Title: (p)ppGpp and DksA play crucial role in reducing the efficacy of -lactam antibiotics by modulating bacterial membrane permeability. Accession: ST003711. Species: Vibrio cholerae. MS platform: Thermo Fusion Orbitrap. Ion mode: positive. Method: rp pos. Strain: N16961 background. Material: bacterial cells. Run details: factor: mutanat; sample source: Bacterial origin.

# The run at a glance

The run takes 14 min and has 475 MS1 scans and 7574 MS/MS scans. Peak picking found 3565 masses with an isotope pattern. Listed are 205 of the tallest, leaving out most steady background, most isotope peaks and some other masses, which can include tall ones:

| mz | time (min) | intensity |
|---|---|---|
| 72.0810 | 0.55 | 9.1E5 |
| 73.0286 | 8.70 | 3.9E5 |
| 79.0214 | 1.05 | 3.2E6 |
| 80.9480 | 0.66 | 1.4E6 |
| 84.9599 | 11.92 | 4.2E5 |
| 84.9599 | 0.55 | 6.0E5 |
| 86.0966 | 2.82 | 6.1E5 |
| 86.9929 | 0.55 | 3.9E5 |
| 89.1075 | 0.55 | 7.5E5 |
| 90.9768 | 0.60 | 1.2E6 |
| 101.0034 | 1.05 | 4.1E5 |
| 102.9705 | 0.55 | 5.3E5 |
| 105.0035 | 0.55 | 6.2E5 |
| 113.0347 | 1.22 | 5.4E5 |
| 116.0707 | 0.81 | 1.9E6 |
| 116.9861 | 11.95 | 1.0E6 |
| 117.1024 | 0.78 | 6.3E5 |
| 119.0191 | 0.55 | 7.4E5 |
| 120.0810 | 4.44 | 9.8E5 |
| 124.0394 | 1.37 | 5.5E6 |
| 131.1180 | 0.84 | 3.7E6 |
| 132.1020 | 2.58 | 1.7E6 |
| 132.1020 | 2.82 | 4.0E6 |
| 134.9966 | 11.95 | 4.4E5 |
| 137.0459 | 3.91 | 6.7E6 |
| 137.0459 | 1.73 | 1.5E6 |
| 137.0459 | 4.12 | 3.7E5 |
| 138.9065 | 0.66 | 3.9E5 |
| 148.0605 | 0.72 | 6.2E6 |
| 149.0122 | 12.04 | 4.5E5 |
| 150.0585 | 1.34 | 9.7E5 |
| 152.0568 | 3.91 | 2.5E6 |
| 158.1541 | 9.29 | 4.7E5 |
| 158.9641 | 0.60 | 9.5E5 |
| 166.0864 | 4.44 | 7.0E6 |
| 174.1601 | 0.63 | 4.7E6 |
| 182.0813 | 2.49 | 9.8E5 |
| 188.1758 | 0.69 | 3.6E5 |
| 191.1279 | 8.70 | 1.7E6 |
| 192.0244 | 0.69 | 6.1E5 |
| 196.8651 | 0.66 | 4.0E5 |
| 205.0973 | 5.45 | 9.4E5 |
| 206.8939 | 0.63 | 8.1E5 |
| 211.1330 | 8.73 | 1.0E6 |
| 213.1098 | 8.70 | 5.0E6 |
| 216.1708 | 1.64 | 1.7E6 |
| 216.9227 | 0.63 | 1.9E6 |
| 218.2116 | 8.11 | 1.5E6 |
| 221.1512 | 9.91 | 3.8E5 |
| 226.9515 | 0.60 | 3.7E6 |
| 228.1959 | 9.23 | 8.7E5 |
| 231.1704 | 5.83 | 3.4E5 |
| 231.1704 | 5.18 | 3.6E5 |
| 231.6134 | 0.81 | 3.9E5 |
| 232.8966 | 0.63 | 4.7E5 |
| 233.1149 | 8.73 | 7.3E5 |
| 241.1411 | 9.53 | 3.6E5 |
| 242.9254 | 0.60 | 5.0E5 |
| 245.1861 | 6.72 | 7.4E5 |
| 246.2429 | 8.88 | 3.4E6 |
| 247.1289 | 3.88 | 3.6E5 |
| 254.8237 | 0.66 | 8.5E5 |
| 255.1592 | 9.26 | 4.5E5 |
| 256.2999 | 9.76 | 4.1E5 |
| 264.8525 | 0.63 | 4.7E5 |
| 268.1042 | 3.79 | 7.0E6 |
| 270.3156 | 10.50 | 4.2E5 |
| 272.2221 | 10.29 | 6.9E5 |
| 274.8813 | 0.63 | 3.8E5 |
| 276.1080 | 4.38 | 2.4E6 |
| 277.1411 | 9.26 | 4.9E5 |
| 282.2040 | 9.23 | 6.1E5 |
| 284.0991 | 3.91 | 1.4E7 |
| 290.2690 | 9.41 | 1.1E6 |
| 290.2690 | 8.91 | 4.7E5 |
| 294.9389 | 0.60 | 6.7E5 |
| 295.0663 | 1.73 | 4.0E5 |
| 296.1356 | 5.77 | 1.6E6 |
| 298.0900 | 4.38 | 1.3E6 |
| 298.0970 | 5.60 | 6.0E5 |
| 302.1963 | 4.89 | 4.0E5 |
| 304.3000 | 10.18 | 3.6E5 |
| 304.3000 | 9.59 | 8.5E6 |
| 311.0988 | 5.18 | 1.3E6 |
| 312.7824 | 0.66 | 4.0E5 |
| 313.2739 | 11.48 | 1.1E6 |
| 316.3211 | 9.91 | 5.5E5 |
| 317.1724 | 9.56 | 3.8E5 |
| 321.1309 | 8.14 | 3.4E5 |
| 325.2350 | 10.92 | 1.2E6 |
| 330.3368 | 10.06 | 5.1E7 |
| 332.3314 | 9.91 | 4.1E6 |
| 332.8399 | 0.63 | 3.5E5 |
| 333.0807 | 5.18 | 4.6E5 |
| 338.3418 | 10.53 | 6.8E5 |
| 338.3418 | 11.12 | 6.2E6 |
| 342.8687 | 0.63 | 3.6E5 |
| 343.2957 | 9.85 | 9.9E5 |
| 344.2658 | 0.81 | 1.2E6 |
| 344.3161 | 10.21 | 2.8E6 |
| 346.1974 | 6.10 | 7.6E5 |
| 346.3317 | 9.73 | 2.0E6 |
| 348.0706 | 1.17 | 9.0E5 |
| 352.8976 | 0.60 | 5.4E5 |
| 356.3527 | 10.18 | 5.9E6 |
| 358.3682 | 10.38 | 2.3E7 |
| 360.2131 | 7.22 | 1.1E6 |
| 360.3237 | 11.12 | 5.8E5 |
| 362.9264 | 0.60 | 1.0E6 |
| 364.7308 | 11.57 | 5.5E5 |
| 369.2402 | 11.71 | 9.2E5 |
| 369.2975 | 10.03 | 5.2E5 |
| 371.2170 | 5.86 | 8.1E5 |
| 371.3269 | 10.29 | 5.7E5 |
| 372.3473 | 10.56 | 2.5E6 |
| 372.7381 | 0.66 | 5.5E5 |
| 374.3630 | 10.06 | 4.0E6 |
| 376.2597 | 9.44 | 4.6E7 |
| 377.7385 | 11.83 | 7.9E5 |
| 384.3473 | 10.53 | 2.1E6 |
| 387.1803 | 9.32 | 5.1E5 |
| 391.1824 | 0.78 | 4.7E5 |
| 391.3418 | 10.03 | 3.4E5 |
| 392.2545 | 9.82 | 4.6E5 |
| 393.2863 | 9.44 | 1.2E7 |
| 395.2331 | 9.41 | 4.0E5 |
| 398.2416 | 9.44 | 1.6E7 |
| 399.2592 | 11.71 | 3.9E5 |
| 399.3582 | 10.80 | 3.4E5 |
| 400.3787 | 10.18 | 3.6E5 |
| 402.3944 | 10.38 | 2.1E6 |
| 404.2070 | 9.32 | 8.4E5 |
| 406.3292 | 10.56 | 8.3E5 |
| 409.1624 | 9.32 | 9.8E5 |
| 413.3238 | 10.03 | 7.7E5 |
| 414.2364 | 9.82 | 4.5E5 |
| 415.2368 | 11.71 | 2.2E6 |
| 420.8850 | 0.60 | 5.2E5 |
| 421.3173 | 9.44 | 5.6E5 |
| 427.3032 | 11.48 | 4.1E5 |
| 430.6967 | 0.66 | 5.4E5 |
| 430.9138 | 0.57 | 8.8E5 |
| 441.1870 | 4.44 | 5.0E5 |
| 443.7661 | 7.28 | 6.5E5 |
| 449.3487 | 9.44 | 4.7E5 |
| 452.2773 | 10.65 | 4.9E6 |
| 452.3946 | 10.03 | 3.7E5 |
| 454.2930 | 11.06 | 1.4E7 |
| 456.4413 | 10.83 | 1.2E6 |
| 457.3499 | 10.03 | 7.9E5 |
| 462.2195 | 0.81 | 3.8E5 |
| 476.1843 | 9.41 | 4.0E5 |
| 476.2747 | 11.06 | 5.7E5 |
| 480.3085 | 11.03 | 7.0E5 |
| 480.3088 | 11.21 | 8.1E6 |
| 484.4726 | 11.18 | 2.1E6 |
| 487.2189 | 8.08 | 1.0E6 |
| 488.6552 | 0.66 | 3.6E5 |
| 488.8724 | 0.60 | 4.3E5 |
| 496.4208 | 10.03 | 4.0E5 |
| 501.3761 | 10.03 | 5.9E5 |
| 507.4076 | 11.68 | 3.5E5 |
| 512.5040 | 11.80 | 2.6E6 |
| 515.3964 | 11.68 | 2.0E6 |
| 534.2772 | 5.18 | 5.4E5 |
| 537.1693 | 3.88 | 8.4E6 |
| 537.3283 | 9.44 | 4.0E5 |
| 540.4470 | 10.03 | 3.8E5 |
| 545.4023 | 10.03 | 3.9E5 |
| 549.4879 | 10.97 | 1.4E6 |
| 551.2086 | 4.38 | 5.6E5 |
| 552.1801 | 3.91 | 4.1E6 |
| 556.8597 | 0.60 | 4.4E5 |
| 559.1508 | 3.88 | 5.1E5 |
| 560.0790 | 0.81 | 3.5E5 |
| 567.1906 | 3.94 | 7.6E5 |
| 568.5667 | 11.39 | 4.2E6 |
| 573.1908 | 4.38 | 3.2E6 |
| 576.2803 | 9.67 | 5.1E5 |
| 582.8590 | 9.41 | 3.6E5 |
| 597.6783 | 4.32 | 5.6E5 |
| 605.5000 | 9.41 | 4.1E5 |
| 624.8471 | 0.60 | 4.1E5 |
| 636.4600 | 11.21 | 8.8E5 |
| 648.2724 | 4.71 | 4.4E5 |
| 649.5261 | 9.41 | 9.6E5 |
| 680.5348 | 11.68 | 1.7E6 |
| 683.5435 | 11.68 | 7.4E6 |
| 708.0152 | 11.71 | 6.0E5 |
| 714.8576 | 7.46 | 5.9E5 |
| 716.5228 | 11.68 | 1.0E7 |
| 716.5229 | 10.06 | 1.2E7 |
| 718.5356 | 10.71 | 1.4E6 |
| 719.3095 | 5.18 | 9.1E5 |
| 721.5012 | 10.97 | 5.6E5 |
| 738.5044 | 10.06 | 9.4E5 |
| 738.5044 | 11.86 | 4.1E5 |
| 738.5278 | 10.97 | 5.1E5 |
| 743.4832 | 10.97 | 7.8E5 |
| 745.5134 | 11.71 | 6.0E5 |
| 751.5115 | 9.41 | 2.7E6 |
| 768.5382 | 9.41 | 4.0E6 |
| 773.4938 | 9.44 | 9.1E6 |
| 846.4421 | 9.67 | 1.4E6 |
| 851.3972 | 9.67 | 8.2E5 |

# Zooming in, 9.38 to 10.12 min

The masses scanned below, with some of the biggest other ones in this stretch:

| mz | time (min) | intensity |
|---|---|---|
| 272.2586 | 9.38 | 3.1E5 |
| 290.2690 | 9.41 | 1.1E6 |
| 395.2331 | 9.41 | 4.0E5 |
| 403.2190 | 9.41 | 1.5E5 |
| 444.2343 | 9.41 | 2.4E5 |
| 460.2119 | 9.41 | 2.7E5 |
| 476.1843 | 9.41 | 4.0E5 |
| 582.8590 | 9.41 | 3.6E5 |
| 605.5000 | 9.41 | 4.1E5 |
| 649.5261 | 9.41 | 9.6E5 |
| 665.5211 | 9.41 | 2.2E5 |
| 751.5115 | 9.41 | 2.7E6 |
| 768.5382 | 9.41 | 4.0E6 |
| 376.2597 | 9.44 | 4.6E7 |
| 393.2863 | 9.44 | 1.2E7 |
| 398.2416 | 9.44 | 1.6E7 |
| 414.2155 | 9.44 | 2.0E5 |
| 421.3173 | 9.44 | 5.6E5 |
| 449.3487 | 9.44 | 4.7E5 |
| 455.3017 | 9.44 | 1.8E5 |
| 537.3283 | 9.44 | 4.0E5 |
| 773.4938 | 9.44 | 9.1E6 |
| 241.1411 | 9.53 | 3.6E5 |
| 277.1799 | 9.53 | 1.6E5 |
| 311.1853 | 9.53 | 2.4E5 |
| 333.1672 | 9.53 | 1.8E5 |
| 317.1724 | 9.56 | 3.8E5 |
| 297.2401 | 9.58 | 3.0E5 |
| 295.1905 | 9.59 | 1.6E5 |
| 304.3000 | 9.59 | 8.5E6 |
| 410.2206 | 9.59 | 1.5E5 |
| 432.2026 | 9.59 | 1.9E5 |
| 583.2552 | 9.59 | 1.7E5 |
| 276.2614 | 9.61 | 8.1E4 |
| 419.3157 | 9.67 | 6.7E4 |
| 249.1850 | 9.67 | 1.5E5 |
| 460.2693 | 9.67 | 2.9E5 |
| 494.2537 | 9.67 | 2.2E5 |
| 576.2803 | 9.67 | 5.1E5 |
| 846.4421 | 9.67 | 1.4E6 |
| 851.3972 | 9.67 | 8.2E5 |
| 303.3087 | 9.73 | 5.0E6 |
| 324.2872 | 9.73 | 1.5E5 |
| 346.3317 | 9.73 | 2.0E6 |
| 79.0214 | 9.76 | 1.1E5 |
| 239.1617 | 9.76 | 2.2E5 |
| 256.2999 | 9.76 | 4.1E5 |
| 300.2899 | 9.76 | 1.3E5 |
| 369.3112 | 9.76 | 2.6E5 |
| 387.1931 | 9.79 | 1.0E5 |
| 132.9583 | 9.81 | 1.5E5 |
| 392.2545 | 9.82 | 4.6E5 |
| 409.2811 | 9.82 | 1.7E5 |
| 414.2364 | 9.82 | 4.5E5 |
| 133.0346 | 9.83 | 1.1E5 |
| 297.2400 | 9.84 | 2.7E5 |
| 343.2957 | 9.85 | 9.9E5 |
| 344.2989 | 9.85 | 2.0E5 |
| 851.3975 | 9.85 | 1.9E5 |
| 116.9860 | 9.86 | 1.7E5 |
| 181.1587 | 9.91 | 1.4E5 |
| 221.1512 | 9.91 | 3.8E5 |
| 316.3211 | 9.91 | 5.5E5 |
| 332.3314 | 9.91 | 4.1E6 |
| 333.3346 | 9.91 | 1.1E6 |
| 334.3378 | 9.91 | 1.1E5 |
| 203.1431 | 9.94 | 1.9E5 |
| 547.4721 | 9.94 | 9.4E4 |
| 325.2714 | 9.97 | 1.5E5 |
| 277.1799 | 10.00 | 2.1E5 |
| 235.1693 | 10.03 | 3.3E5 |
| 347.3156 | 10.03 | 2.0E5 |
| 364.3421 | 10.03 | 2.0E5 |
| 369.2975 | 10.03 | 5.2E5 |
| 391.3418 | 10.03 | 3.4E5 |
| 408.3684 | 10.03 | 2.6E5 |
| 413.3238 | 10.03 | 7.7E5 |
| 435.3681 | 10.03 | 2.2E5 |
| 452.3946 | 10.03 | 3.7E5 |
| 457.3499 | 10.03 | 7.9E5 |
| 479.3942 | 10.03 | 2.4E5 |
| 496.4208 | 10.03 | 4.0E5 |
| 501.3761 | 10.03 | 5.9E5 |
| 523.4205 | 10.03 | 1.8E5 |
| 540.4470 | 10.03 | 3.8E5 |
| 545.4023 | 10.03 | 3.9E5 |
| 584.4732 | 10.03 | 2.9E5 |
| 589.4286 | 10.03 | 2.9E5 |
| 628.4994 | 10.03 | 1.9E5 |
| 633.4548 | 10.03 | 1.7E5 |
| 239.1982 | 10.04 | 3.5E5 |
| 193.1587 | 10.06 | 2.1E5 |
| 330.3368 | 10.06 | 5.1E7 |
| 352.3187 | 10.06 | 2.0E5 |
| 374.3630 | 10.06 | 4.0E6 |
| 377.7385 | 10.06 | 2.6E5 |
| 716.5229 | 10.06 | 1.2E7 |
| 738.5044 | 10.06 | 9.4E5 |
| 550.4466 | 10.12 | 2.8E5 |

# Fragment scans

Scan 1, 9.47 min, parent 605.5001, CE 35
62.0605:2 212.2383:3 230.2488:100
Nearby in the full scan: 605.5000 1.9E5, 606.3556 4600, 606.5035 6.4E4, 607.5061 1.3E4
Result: Ranked ion formulas (unconfirmed): C35H65N4O4+, score 0.47. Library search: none.

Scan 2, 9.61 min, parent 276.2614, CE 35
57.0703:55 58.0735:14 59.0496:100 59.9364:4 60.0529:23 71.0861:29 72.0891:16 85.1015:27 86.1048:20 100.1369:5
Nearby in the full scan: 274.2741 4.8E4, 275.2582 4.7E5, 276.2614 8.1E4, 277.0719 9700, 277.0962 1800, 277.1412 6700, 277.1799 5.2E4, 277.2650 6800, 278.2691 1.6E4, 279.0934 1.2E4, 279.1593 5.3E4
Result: C16H35O3+; most likely C16H34O3 as [M+H]+. No structure assigned. What was isolated is the M+1 isotope of that ion. Estimated probability 0.92.

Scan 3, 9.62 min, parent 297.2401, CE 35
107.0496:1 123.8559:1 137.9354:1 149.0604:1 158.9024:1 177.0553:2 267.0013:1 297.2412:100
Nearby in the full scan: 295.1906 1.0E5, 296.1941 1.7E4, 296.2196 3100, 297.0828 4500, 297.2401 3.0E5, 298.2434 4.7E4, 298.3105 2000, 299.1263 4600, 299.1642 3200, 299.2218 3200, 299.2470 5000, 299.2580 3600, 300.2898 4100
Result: Composition C16H34NaO3+; not identified further. This ion alone may not settle the call.

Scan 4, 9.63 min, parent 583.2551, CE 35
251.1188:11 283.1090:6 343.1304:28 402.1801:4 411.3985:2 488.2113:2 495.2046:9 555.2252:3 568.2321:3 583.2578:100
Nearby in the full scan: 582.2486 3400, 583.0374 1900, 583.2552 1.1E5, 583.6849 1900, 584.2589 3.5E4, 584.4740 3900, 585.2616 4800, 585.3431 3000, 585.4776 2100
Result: Best ion formula, uncertain: C33H35N4O6+. Estimated probability 0.62.
Possible structures for C33H34N4O6 [M+H]+ (probability):
  C=CC1=C(C)C(=O)NC1=Cc1[nH]c(C=c2[nH]c(=CC3=NC(=O)C(C)=C3CCC(=O)O)c(CCC(=O)O)c2C)c(C=C)c1C, p=0.16
  C=CC1=C(C)C(=O)NC1=CC1=NC2=Cc3c(C)c(CCC(=O)O)c(C=C4NC(=O)C(C)=C4CCC(=O)O)n3CCC2=C1C, p=0.09
  C=CC1=C(C)C(=Cc2[nH]c(C=c3[nH]c(=CC4=NC(=O)C(C)=C4CCC(=O)O)c(CCC(=O)O)c3C)c(C)c2C=C)NC1=O (in silico), p=0.03
  not listed, p=0.72
Fragment ions:
  251.1188: C16H15N2O+
  283.1090: C16H15N2O3+
  343.1304: C18H19N2O5+
  402.1801: C21H26N2O6+•
  495.2046: C29H27N4O4+ (loss of C4H8O2)
  555.2252: C31H31N4O6+ (loss of C2H4)
  583.2578: C33H35N4O6+ precursor

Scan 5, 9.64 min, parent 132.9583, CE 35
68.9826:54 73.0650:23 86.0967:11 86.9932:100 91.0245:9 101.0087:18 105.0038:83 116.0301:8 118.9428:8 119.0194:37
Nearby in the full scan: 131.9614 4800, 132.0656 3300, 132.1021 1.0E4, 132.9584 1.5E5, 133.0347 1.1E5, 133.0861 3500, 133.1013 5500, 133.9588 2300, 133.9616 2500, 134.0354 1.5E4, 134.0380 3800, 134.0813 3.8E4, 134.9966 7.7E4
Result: No formula scored well. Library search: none.

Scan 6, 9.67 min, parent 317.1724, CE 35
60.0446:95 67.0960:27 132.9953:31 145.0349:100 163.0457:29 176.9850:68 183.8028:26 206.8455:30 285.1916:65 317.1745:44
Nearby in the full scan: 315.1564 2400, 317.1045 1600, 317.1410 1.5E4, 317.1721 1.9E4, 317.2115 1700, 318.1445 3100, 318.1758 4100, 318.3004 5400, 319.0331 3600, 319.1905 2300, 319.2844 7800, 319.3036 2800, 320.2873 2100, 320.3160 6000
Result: Composition C17H26NaO4+; not identified further. This ion alone may not settle the call. Some main peaks are unassigned, so the spectrum may be mixed.

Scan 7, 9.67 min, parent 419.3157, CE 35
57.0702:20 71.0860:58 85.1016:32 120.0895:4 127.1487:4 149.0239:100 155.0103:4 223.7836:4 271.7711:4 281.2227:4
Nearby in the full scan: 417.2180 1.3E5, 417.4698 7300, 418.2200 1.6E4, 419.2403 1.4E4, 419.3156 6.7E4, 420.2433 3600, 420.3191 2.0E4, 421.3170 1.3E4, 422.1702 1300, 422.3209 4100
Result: Ranked ion formulas (unconfirmed): C26H43O4+, score 0.87. The first would be C26H42O4 as [M+H]+. If C26H43O4+: assigned product ions: 149.0239 C8H5O3+, 127.1487 C9H19+, 85.1016 C6H13+, 71.0860 C5H11+, 57.0702 C4H9+. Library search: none.

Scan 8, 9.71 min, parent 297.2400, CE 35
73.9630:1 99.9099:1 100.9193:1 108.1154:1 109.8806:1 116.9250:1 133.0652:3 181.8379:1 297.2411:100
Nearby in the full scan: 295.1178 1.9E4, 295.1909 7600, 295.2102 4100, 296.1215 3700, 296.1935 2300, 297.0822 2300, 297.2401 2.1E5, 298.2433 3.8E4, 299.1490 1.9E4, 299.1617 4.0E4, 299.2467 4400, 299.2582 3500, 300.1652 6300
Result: Composition C16H34NaO3+; not identified further. This ion alone may not settle the call.

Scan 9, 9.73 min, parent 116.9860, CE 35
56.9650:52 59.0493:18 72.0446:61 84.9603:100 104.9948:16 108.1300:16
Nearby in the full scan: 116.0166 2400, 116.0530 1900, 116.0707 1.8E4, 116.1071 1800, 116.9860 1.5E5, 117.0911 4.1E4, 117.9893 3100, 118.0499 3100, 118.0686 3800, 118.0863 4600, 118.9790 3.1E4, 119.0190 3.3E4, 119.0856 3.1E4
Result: Likely inorganic or metal-containing ion. A better scan would help confirm this. Estimated probability 0.78.

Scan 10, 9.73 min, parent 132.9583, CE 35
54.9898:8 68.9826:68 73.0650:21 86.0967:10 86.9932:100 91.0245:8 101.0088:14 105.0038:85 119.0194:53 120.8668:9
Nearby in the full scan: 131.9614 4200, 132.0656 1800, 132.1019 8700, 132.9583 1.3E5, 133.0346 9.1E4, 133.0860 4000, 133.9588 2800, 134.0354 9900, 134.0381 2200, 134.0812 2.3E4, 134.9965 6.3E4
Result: No formula scored well. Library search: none.

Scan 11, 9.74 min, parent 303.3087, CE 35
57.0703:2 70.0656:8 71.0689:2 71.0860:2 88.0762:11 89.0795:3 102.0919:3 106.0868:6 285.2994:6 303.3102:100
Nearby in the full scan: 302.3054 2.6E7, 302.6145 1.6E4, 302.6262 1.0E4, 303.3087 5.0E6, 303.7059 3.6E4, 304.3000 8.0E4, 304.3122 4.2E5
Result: Composition C18H40NO2+; not identified further. What was isolated is the M+1 isotope of that ion. Estimated probability 0.98.

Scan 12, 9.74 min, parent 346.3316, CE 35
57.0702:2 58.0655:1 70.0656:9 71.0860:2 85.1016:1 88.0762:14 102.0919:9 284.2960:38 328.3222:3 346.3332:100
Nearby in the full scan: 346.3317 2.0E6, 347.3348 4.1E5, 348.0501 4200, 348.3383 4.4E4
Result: Tentatively 2-[2-(2-hydroxyethoxy)ethyl-tetradecylamino]ethanol, CCCCCCCCCCCCCCN(CCO)CCOCCO or a related isomer (C20H43NO3, [M+H]+). Estimated probability 0.54.
Fragment ions:
  57.0702: C4H9+
  70.0656: C4H8N+
  71.0860: C5H11+
  88.0762: C4H10NO+
  102.0919: C5H12NO+
  284.2960: C18H38NO+ (loss of C2H6O2)
  328.3222: C20H42NO2+ (loss of H2O)
  346.3332: C20H44NO3+ precursor

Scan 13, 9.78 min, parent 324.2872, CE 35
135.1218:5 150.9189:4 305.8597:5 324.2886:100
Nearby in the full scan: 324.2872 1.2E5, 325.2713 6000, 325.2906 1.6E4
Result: Best ion formula, uncertain: C18H39NNaO2+. This ion alone may not settle the call.

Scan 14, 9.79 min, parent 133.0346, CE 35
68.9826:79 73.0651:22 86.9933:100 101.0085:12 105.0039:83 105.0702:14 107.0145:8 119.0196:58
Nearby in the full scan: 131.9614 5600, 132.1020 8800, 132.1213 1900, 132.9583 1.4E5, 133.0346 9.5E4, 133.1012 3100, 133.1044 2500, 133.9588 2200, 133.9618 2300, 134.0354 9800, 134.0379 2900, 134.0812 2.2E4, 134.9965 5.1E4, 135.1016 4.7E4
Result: Probably not a sample metabolite as such: magnesium adduct ion, MgC3H9O4+. Estimated probability 0.97. The spectrum may be mixed.

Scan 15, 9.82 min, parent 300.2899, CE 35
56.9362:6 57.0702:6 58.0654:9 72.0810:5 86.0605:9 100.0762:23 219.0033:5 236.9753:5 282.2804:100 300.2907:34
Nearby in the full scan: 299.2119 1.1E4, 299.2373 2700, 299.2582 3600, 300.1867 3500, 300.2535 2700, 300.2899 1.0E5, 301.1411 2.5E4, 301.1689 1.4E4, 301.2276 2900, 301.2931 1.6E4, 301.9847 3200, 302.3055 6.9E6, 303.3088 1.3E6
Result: Tentatively the lipid SPB 18:1;O2 (C18H37NO2, [M+H]+). Estimated probability 0.57.
Fragment ions:
  57.0702: C4H9+
  58.0654: C3H8N+
  72.0810: C4H10N+
  86.0605: C4H8NO+
  100.0762: C5H10NO+
  282.2804: C18H36NO+ (loss of H2O)
  300.2907: C18H38NO2+ precursor

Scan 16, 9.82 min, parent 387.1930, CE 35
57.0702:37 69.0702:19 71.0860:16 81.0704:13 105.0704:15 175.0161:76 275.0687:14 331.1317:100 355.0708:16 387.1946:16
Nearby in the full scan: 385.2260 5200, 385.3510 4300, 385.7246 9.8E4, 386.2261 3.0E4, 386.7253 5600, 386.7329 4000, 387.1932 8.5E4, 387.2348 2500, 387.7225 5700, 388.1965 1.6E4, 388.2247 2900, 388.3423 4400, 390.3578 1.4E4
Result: Best ion formula, uncertain: C21H27N2O5+. A better scan would help confirm this.

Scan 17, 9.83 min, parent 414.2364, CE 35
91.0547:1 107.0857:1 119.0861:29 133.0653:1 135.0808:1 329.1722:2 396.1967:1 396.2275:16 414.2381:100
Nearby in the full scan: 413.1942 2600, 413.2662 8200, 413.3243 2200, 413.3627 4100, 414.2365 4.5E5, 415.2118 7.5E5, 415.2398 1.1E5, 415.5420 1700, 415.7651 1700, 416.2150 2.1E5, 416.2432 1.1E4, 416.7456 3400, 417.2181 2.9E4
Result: C21H33N3NaO4+; most likely C21H33N3O4 as [M+Na]+. No structure assigned. This ion alone may not settle the call. Estimated probability 0.70.
Fragment ions:
  119.0861: C9H11+
  135.0808: C9H11O+
  396.2275: C21H31N3NaO3+ (loss of H2O)
  414.2381: C21H33N3NaO4+ precursor

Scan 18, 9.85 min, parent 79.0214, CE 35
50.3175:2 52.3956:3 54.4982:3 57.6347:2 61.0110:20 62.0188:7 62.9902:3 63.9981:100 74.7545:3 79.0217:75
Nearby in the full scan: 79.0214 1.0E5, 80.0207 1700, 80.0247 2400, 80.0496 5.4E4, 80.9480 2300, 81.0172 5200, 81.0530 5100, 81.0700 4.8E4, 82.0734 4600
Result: C2H6OS, seen as [M+H]+; assigned to Dimethyl sulfoxide, C[S+](C)[O-]. Estimated probability 0.90.
Possible structures for C2H6OS [M+H]+ (probability):
  Dimethyl sulfoxide, C[S+](C)[O-], p=0.90
  not listed, p=0.10
Fragment ions:
  61.0110: C2H5S+ (loss of H2O)
  79.0217: C2H7OS+ precursor

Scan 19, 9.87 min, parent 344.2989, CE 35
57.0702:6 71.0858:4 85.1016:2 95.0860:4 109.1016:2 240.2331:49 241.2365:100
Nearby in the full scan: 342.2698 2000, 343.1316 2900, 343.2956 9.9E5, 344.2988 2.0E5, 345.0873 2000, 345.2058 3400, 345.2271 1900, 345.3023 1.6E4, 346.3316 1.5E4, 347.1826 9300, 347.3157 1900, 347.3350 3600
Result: Composition C19H39N2O3+; not identified further. What was isolated is the M+1 isotope of that ion.

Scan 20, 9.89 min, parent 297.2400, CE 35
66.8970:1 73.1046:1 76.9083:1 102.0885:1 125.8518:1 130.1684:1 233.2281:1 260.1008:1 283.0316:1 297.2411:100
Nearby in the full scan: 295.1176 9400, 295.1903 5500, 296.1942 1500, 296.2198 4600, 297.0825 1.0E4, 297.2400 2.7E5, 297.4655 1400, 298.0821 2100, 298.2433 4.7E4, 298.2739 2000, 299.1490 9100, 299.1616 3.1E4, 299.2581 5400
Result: Composition C16H34NaO3+; not identified further. This ion alone may not settle the call.

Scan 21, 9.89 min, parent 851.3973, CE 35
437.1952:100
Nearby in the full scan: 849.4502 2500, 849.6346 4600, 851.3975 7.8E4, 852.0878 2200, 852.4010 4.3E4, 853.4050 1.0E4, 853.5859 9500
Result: Best ion formula, uncertain: C48H60NaO12+. Estimated probability 0.73.
Fragment ions:
  437.1952: C24H30NaO6+

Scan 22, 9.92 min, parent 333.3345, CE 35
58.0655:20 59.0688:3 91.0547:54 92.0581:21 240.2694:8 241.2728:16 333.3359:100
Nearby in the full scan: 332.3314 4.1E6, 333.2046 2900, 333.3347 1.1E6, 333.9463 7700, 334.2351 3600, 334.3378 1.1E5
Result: Likely Benzyl-dimethyl-tetradecylammonium, CCCCCCCCCCCCCC[N+](C)(C)Cc1ccccc1 or a close isomer (C23H42N, [M]+). Estimated probability 0.84. Likely class: Benzene and substituted derivatives. What was isolated is the M+1 isotope of that ion.

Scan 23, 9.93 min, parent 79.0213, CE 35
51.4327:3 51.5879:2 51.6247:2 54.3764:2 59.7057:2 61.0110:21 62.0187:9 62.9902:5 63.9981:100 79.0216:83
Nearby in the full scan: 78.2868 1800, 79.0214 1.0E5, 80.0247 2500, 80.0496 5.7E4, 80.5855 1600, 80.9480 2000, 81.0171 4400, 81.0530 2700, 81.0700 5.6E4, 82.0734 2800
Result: C2H6OS, seen as [M+H]+; assigned to Dimethyl sulfoxide, C[S+](C)[O-]. Estimated probability 0.90.
Possible structures for C2H6OS [M+H]+ (probability):
  Dimethyl sulfoxide, C[S+](C)[O-], p=0.90
  not listed, p=0.10
Fragment ions:
  61.0110: C2H5S+ (loss of H2O)
  62.9902: CH3OS+ (loss of CH4)
  79.0216: C2H7OS+ precursor

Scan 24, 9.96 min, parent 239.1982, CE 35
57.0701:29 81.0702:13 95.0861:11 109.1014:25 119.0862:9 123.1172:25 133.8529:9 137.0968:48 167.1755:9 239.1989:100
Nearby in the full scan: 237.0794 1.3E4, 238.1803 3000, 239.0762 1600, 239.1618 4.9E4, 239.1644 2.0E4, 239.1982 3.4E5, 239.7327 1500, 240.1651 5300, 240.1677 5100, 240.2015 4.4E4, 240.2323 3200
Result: Best ion formula, uncertain: C13H28NaO2+. Possibly formed in the source. Estimated probability 0.59.
Fragment ions:
  57.0701: C4H9+
  81.0702: C6H9+
  95.0861: C7H11+
  109.1014: C8H13+
  123.1172: C9H15+
  239.1989: C13H28NaO2+ precursor

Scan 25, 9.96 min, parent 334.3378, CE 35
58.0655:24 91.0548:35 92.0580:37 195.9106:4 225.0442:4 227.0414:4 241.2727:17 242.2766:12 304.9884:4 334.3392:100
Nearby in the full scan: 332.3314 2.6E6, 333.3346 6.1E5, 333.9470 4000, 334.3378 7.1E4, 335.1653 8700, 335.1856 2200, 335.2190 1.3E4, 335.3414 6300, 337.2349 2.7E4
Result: Fragments with one fitting formula: 91.0548 C7H7+, 58.0655 C3H8N+. Often a marker: 91.0548 (benzyl or tropylium); isomers are possible. No formula scored well. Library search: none.

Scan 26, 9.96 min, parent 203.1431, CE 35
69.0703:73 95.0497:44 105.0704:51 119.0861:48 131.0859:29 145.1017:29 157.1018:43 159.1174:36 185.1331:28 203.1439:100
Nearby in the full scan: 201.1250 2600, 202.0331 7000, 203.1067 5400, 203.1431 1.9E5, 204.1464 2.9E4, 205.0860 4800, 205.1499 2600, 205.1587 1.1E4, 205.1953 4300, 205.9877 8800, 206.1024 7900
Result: Composition C14H19O+; not identified further. Estimated probability 1.00.
Fragment ions:
  69.0703: C5H9+
  95.0497: C6H7O+
  105.0704: C8H9+ (loss of C6H10O)
  119.0861: C9H11+ (loss of C5H8O)
  131.0859: C10H11+ (loss of C4H8O)
  145.1017: C11H13+ (loss of C3H6O)
  157.1018: C12H13+ (loss of C2H6O)
  159.1174: C12H15+ (loss of C2H4O)
  185.1331: C14H17+ (loss of H2O)
  203.1439: C14H19O+ precursor

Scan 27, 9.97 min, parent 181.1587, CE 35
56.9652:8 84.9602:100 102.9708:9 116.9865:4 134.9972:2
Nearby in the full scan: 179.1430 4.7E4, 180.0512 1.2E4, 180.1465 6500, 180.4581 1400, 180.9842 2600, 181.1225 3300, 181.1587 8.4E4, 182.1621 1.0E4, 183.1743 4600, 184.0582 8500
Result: Composition C12H21O+; not identified further. This ion alone may not settle the call. Some main peaks are unassigned, so the spectrum may be mixed.

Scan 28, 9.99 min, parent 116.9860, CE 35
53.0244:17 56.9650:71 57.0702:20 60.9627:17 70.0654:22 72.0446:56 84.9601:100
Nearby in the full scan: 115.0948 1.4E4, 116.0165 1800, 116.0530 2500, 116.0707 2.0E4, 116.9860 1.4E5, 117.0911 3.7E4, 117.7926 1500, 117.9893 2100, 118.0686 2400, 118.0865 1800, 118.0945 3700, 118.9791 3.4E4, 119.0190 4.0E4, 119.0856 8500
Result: Likely inorganic or metal-containing ion. A better scan would help confirm this. Estimated probability 0.78.

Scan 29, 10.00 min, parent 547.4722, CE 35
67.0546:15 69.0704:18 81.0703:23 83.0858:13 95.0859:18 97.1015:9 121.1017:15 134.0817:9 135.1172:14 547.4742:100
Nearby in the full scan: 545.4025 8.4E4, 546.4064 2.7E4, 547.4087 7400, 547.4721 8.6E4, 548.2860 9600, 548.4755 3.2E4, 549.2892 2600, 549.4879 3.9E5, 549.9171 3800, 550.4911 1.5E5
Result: Composition C35H63O4+; not identified further. Estimated probability 0.99. Likely class: Glycerolipids.
Fragment ions:
  67.0546: C5H7+
  69.0704: C5H9+
  81.0703: C6H9+
  83.0858: C6H11+
  95.0859: C7H11+
  97.1015: C7H13+
  121.1017: C9H13+
  135.1172: C10H15+
  547.4742: C35H63O4+ precursor

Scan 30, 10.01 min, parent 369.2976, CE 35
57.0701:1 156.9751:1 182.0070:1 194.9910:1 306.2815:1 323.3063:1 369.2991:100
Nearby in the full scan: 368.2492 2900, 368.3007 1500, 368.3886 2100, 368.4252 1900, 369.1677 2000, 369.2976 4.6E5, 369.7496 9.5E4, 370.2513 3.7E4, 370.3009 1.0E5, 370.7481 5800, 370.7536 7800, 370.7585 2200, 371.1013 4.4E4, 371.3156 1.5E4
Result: Composition C20H42NaO4+; not identified further. This ion alone may not settle the call.

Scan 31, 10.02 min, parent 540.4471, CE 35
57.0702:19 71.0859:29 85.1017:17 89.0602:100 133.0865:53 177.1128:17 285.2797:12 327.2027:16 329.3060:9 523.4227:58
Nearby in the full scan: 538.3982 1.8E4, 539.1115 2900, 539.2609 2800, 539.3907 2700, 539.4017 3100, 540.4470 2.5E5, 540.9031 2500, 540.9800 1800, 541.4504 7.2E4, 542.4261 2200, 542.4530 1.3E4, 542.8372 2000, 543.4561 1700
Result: Tentatively CCCCCCCCCCCCCCOCCOCCOCCOCCOCCOCCOCCO or a related isomer (C28H58O8, [M+NH4]+). Estimated probability 0.51.
Fragment ions:
  57.0702: C4H9+
  71.0859: C5H11+
  85.1017: C6H13+
  285.2797: C18H37O2+
  327.2027: C14H31O8+
  523.4227: C28H59O8+ (loss of NH3)

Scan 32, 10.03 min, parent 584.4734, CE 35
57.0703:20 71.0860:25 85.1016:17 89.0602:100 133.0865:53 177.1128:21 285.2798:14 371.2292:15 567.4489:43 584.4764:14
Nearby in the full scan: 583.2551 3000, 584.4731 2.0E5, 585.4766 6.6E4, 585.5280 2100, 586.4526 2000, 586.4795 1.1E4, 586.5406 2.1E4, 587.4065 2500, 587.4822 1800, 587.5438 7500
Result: Tentatively CCCCCCCCCCCCCCOCCOCCOCCOCCOCCOCCOCCOCCO or a related isomer (C30H62O9, [M+NH4]+). Estimated probability 0.69. Likely class: Organooxygen compounds.
Fragment ions:
  57.0703: C4H9+
  71.0860: C5H11+
  85.1016: C6H13+
  89.0602: C4H9O2+
  133.0865: C6H13O3+
  177.1128: C8H17O4+
  285.2798: C18H37O2+
  371.2292: C16H35O9+
  567.4489: C30H63O9+ (loss of NH3)
  584.4764: C30H66NO9+ precursor

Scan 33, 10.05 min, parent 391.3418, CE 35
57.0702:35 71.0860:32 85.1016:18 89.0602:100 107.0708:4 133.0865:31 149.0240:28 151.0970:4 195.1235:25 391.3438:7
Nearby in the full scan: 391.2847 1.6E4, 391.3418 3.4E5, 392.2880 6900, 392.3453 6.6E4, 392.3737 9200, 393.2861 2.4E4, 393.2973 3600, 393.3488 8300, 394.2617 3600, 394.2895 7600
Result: Composition C22H47O5+; not identified further. Estimated probability 1.00. Likely class: Organooxygen compounds.
Fragment ions:
  57.0702: C4H9+
  71.0860: C5H11+
  85.1016: C6H13+
  107.0708: C4H11O3+
  151.0970: C6H15O4+
  195.1235: C8H19O5+
  391.3438: C22H47O5+ precursor

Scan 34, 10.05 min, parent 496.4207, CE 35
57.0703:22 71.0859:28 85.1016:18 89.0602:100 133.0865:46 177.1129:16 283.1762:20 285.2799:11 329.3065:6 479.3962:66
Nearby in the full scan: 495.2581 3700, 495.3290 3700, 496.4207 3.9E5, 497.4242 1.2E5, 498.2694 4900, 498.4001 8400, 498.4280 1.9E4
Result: Tentatively 3,6,9,12,15,18-Hexaoxadotriacontan-1-ol, CCCCCCCCCCCCCCOCCOCCOCCOCCOCCOCCO or a related isomer (C26H54O7, [M+NH4]+). Estimated probability 0.57. Likely class: Organooxygen compounds.
Fragment ions:
  57.0703: C4H9+
  71.0859: C5H11+
  85.1016: C6H13+
  283.1762: C12H27O7+
  479.3962: C26H55O7+ (loss of NH3)

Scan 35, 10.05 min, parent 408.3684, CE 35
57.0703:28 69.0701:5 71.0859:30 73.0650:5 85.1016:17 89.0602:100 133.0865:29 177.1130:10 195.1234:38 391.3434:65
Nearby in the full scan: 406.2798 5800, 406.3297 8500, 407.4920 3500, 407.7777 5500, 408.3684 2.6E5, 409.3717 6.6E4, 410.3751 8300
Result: Comes out with scan 33, and the two masses fit one molecule, C22H46O5, as [M+H]+ there and [M+NH4]+ here. Tentatively 2-[2-[2-(2-tetradecoxyethoxy)ethoxy]ethoxy]ethanol, CCCCCCCCCCCCCCOCCOCCOCCOCCO or a related isomer (C22H46O5, [M+NH4]+). Estimated probability 0.69. Likely class: Organooxygen compounds.
Fragment ions:
  57.0703: C4H9+
  69.0701: C5H9+
  71.0859: C5H11+
  73.0650: C4H9O+
  85.1016: C6H13+
  195.1234: C8H19O5+
  391.3434: C22H47O5+ (loss of NH3)

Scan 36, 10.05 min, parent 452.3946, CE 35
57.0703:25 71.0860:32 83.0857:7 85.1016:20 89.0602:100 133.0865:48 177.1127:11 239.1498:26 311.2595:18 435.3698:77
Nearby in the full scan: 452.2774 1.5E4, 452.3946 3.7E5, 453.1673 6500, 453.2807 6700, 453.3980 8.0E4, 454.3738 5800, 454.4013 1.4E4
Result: Tentatively CCCCCCCCCCCCCCOCCOCCOCCOCCOCCO or a related isomer (C24H50O6, [M+NH4]+). Estimated probability 0.54. Likely class: Organooxygen compounds.
Fragment ions:
  57.0703: C4H9+
  71.0860: C5H11+
  83.0857: C6H11+
  85.1016: C6H13+
  239.1498: C10H23O6+
  435.3698: C24H51O6+ (loss of NH3)

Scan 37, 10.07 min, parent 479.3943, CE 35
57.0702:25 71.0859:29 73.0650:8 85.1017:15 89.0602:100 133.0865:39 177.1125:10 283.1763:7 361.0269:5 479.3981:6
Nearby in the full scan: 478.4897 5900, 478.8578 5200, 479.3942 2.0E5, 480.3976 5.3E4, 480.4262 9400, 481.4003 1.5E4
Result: Appears at about the same time as scan 34, and together they fit one molecule, C26H54O7, as [M+NH4]+ there and [M+H]+ here. The ion is then C26H55O7+.
Fragment ions:
  57.0702: C4H9+
  71.0859: C5H11+
  73.0650: C4H9O+
  85.1017: C6H13+
  283.1763: C12H27O7+
  479.3981: C26H55O7+ precursor

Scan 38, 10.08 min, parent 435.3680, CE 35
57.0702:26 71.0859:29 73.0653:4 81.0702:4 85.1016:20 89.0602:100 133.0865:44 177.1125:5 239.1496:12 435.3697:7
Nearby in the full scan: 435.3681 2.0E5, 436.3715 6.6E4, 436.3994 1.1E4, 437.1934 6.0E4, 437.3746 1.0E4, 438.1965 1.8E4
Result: Elutes with scan 36, and together they fit one molecule, C24H50O6, as [M+NH4]+ there and [M+H]+ here. Tentatively CCCCCCCCCCCCCCOCCOCCOCCOCCOCCO or a related isomer (C24H50O6, [M+H]+). Estimated probability 0.53. Likely class: Organooxygen compounds.
Fragment ions:
  57.0702: C4H9+
  71.0859: C5H11+
  73.0653: C4H9O+
  81.0702: C6H9+
  85.1016: C6H13+
  239.1496: C10H23O6+
  435.3697: C24H51O6+ precursor

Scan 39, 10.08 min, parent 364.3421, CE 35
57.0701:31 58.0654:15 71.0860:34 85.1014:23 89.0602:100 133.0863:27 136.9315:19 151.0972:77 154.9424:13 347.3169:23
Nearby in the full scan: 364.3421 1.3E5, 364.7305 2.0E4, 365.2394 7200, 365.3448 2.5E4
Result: Comes out with scan 30, and the two masses fit one molecule, C20H42O4, as [M+Na]+ there and [M+NH4]+ here. The ion is then C20H46NO4+.
Possible structures for C20H42O4 [M+NH4]+ (probability):
  2-[2-(2-tetradecoxyethoxy)ethoxy]ethanol, CCCCCCCCCCCCCCOCCOCCOCCO, p=0.50
  not listed, p=0.50
Fragment ions:
  57.0701: C4H9+
  71.0860: C5H11+
  85.1014: C6H13+
  151.0972: C6H15O4+
  347.3169: C20H43O4+ (loss of NH3)

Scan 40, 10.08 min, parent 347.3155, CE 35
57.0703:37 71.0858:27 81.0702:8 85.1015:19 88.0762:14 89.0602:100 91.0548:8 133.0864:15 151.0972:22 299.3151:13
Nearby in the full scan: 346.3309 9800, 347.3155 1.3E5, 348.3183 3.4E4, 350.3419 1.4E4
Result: Elutes with scan 39, and the two masses fit one molecule, C20H42O4, as [M+NH4]+ there and [M+H]+ here. Tentatively 2-[2-(2-tetradecoxyethoxy)ethoxy]ethanol, CCCCCCCCCCCCCCOCCOCCOCCO or a related isomer (C20H42O4, [M+H]+). Estimated probability 0.68. Likely class: Organooxygen compounds.
Fragment ions:
  57.0703: C4H9+
  71.0858: C5H11+
  81.0702: C6H9+
  85.1015: C6H13+
  91.0548: C7H7+
  151.0972: C6H15O4+

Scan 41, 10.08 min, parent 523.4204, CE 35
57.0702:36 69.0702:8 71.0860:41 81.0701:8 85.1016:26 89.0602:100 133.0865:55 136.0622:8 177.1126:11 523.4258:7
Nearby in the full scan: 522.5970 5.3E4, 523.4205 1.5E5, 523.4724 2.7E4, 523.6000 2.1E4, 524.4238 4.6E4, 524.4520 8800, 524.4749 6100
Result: Appears at about the same time as scan 31, and the two masses fit one molecule, C28H58O8, as [M+NH4]+ there and [M+H]+ here. The ion is then C28H59O8+.
Fragment ions:
  57.0702: C4H9+
  69.0702: C5H9+
  71.0860: C5H11+
  81.0701: C6H9+
  85.1016: C6H13+
  523.4258: C28H59O8+ precursor

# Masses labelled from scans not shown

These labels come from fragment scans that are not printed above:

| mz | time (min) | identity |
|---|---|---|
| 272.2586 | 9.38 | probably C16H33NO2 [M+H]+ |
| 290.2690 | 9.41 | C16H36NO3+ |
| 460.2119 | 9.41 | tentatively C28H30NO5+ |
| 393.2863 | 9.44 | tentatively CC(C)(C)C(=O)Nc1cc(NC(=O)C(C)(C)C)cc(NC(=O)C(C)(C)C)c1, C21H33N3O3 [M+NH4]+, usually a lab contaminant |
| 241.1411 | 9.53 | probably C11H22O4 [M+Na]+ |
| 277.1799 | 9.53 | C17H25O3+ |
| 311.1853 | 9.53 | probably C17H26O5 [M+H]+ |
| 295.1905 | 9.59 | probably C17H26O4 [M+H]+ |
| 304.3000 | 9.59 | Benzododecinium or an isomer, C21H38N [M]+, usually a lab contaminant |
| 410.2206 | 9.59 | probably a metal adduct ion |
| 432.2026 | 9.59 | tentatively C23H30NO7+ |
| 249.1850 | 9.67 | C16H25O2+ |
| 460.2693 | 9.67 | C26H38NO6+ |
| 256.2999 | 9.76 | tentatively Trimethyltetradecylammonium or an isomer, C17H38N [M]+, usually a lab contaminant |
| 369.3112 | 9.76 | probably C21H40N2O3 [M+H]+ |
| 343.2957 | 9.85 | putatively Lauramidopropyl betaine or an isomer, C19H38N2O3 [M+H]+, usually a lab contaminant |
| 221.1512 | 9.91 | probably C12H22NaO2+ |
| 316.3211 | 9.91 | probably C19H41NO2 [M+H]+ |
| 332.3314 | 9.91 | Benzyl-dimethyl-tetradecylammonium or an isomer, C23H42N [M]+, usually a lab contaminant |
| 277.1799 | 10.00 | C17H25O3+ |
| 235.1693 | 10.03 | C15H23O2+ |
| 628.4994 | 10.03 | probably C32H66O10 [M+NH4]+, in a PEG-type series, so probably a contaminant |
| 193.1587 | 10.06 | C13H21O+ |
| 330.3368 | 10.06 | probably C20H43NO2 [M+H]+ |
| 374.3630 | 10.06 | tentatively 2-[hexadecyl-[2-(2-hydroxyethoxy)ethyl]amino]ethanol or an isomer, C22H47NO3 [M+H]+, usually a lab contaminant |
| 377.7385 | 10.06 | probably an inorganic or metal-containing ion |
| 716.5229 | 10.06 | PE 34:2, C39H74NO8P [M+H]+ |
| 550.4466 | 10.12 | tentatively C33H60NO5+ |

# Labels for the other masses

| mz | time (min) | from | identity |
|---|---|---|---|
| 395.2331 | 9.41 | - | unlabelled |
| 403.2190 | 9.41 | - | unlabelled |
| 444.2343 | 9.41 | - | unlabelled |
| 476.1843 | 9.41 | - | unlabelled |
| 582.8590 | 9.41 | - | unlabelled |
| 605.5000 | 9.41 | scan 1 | unlabelled |
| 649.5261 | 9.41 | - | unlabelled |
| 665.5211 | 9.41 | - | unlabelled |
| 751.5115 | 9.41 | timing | probably [2M+H]+ of the molecule that gives 393.2863 (C21H33N3O3), usually a lab contaminant |
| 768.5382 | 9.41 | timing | probably [2M+NH4]+ of the molecule that gives 393.2863 (C21H33N3O3), usually a lab contaminant |
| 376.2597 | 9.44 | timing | probably [M+H]+ of the molecule that gives 393.2863 (C21H33N3O3), usually a lab contaminant |
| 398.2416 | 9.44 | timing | probably [M+Na]+ of the molecule that gives 393.2863 (C21H33N3O3), usually a lab contaminant |
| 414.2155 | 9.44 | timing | probably [M+K]+ of the molecule that gives 393.2863 (C21H33N3O3), usually a lab contaminant |
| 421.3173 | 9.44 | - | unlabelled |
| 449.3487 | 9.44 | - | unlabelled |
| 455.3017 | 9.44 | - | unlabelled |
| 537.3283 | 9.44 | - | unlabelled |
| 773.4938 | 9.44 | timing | probably [2M+Na]+ of the molecule that gives 393.2863 (C21H33N3O3), usually a lab contaminant |
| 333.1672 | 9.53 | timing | probably [M+Na]+ of the molecule that gives 311.1853 (C17H26O5) |
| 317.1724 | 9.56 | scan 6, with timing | probably [M+Na]+ of the molecule that gives 295.1905 (C17H26O4) |
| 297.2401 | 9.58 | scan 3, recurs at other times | probably C16H34NaO3+ (perhaps background, or a peak's tail) |
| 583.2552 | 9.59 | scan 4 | tentatively C33H35N4O6+ |
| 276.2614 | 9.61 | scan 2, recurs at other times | perhaps an isotope peak of C16H35O3+ (perhaps background, or a peak's tail) |
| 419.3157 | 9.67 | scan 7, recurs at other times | unlabelled (perhaps background, or a peak's tail) |
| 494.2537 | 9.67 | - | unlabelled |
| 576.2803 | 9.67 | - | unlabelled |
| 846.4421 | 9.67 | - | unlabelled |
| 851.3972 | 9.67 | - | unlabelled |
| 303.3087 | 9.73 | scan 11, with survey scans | probably an isotope peak of 302.3055 |
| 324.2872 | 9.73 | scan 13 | tentatively C18H39NNaO2+ |
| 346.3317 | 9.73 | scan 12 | tentatively 2-[2-(2-hydroxyethoxy)ethyl-tetradecylamino]ethanol or an isomer, C20H43NO3 [M+H]+, usually a lab contaminant |
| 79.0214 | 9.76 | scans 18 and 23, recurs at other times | Dimethyl sulfoxide, C2H6OS [M+H]+, usually a lab contaminant (perhaps background, or a peak's tail) |
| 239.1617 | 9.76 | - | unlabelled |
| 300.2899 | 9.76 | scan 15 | tentatively SPB 18:1;O2, C18H37NO2 [M+H]+ |
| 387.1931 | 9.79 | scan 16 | tentatively C21H27N2O5+ |
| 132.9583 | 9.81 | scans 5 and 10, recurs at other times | unlabelled (perhaps background, or a peak's tail) |
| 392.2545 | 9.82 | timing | probably [M+H]+ of the molecule that gives 414.2364 (C21H33N3O4) |
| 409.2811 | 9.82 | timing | probably [M+NH4]+ of the molecule that gives 414.2364 (C21H33N3O4) |
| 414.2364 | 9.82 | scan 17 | probably C21H33N3O4 [M+Na]+ |
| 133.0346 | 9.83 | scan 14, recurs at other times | probably a magnesium adduct ion (perhaps background, or a peak's tail) |
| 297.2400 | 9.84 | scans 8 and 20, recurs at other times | probably C16H34NaO3+ (perhaps background, or a peak's tail) |
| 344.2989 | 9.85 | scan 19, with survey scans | probably an isotope peak of 343.2957 |
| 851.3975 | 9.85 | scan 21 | tentatively C48H60NaO12+ |
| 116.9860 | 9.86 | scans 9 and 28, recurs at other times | probably an inorganic or metal-containing ion (perhaps background, or a peak's tail) |
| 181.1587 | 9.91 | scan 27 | probably C12H21O+ (the spectrum may be mixed) |
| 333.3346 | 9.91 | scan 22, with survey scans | probably an isotope peak of 332.3314 |
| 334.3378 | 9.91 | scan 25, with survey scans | probably an isotope peak of 332.3314 |
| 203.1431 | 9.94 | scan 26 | C14H19O+ |
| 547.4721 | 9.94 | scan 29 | C35H63O4+ |
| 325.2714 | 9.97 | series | likely a PEG-type polymer or detergent, one of a series 44.026 Da apart in neutral mass |
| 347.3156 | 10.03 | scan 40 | tentatively 2-[2-(2-tetradecoxyethoxy)ethoxy]ethanol or an isomer, C20H42O4 [M+H]+, usually a lab contaminant |
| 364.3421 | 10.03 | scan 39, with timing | probably [M+NH4]+ of the molecule that gives 347.3156 (tentatively 2-[2-(2-tetradecoxyethoxy)ethoxy]ethanol or an isomer), usually a lab contaminant |
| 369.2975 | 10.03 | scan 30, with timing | probably [M+Na]+ of the molecule that gives 347.3156 (tentatively 2-[2-(2-tetradecoxyethoxy)ethoxy]ethanol or an isomer), usually a lab contaminant |
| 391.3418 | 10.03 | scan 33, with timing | probably [M+H]+ of the molecule that gives 408.3684 (C22H46O5), usually a lab contaminant |
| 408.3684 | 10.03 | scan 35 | tentatively 2-[2-[2-(2-tetradecoxyethoxy)ethoxy]ethoxy]ethanol or an isomer, C22H46O5 [M+NH4]+, usually a lab contaminant |
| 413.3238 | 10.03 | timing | probably [M+Na]+ of the molecule that gives 408.3684 (C22H46O5), usually a lab contaminant |
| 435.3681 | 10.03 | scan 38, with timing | probably [M+H]+ of the molecule that gives 452.3946 (tentatively CCCCCCCCCCCCCCOCCOCCOCCOCCOCCO or an isomer), usually a lab contaminant |
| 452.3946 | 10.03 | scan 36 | tentatively CCCCCCCCCCCCCCOCCOCCOCCOCCOCCO or an isomer, C24H50O6 [M+NH4]+, usually a lab contaminant |
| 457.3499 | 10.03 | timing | probably [M+Na]+ of the molecule that gives 452.3946 (tentatively CCCCCCCCCCCCCCOCCOCCOCCOCCOCCO or an isomer), usually a lab contaminant |
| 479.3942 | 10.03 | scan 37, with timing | probably [M+H]+ of the molecule that gives 496.4208 (tentatively 3,6,9,12,15,18-Hexaoxadotriacontan-1-ol or an isomer), usually a lab contaminant |
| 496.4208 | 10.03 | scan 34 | tentatively 3,6,9,12,15,18-Hexaoxadotriacontan-1-ol or an isomer, C26H54O7 [M+NH4]+, usually a lab contaminant |
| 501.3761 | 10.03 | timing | probably [M+Na]+ of the molecule that gives 496.4208 (tentatively 3,6,9,12,15,18-Hexaoxadotriacontan-1-ol or an isomer), usually a lab contaminant |
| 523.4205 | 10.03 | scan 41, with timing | probably [M+H]+ of the molecule that gives 540.4470 (tentatively CCCCCCCCCCCCCCOCCOCCOCCOCCOCCOCCOCCO or an isomer), usually a lab contaminant |
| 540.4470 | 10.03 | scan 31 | tentatively CCCCCCCCCCCCCCOCCOCCOCCOCCOCCOCCOCCO or an isomer, C28H58O8 [M+NH4]+, usually a lab contaminant |
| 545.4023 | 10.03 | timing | probably [M+Na]+ of the molecule that gives 540.4470 (tentatively CCCCCCCCCCCCCCOCCOCCOCCOCCOCCOCCOCCO or an isomer), usually a lab contaminant |
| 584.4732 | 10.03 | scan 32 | tentatively CCCCCCCCCCCCCCOCCOCCOCCOCCOCCOCCOCCOCCO or an isomer, C30H62O9 [M+NH4]+, usually a lab contaminant |
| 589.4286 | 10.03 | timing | probably [M+Na]+ of the molecule that gives 584.4732 (tentatively CCCCCCCCCCCCCCOCCOCCOCCOCCOCCOCCOCCOCCO or an isomer), usually a lab contaminant |
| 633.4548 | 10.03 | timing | probably [M+Na]+ of the molecule that gives 628.4994 (C32H66O10), in a PEG-type series, so probably a contaminant |
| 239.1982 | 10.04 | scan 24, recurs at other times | tentatively C13H28NaO2+ (perhaps background, or a peak's tail) |
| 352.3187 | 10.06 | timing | probably [M+Na]+ of the molecule that gives 330.3368 (C20H43NO2) |
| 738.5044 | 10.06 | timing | probably [M+Na]+ of the molecule that gives 716.5229 (PE 34:2) |

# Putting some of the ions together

- At 9.44 min, 7 masses probably come from one molecule, tentatively CC(C)(C)C(=O)Nc1cc(NC(=O)C(C)(C)C)cc(NC(=O)C(C)(C)C)c1 (C21H33N3O3), usually a lab contaminant: 393.2863 [M+NH4]+, 376.2597 [M+H]+, 398.2416 [M+Na]+, 414.2155 [M+K]+, 751.5115 [2M+H]+, 773.4938 [2M+Na]+ and 768.5382 [2M+NH4]+.
- At 9.53 min, 2 masses probably come from one molecule, C17H26O5: 311.1853 [M+H]+ and 333.1672 [M+Na]+.
- At 9.59 min, 2 masses probably come from one molecule, C17H26O4: 295.1905 [M+H]+ and 317.1724 [M+Na]+.
- At 9.82 min, 3 masses probably come from one molecule, C21H33N3O4: 414.2364 [M+Na]+, 392.2545 [M+H]+ and 409.2811 [M+NH4]+.
- At 10.03 min, 3 masses probably come from one molecule, tentatively 3,6,9,12,15,18-Hexaoxadotriacontan-1-ol or an isomer (C26H54O7), usually a lab contaminant: 496.4208 [M+NH4]+, 479.3942 [M+H]+ and 501.3761 [M+Na]+.
- At 10.03 min, 3 masses probably come from one molecule, tentatively CCCCCCCCCCCCCCOCCOCCOCCOCCOCCOCCOCCO or an isomer (C28H58O8), usually a lab contaminant: 540.4470 [M+NH4]+, 523.4205 [M+H]+ and 545.4023 [M+Na]+.
- At 10.03 min, 3 masses probably come from one molecule, tentatively CCCCCCCCCCCCCCOCCOCCOCCOCCOCCO or an isomer (C24H50O6), usually a lab contaminant: 452.3946 [M+NH4]+, 435.3681 [M+H]+ and 457.3499 [M+Na]+.
- At 10.03 min, 2 masses probably come from one molecule, tentatively CCCCCCCCCCCCCCOCCOCCOCCOCCOCCOCCOCCOCCO or an isomer (C30H62O9), usually a lab contaminant: 584.4732 [M+NH4]+ and 589.4286 [M+Na]+.
- At 10.03 min, 3 masses probably come from one molecule, tentatively 2-[2-[2-(2-tetradecoxyethoxy)ethoxy]ethoxy]ethanol or an isomer (C22H46O5), usually a lab contaminant: 408.3684 [M+NH4]+, 391.3418 [M+H]+ and 413.3238 [M+Na]+.
- At 10.03 min, 3 masses probably come from one molecule, tentatively 2-[2-(2-tetradecoxyethoxy)ethoxy]ethanol or an isomer (C20H42O4), usually a lab contaminant: 347.3156 [M+H]+, 369.2975 [M+Na]+ and 364.3421 [M+NH4]+.
- At 10.03 min, 2 masses probably come from one molecule, C32H66O10, in a PEG-type series, so probably a contaminant: 628.4994 [M+NH4]+ and 633.4548 [M+Na]+.
- At 10.06 min, 2 masses probably come from one molecule, PE 34:2 (C39H74NO8P): 716.5229 [M+H]+ and 738.5044 [M+Na]+.
- At 10.06 min, 2 masses probably come from one molecule, C20H43NO2: 330.3368 [M+H]+ and 352.3187 [M+Na]+.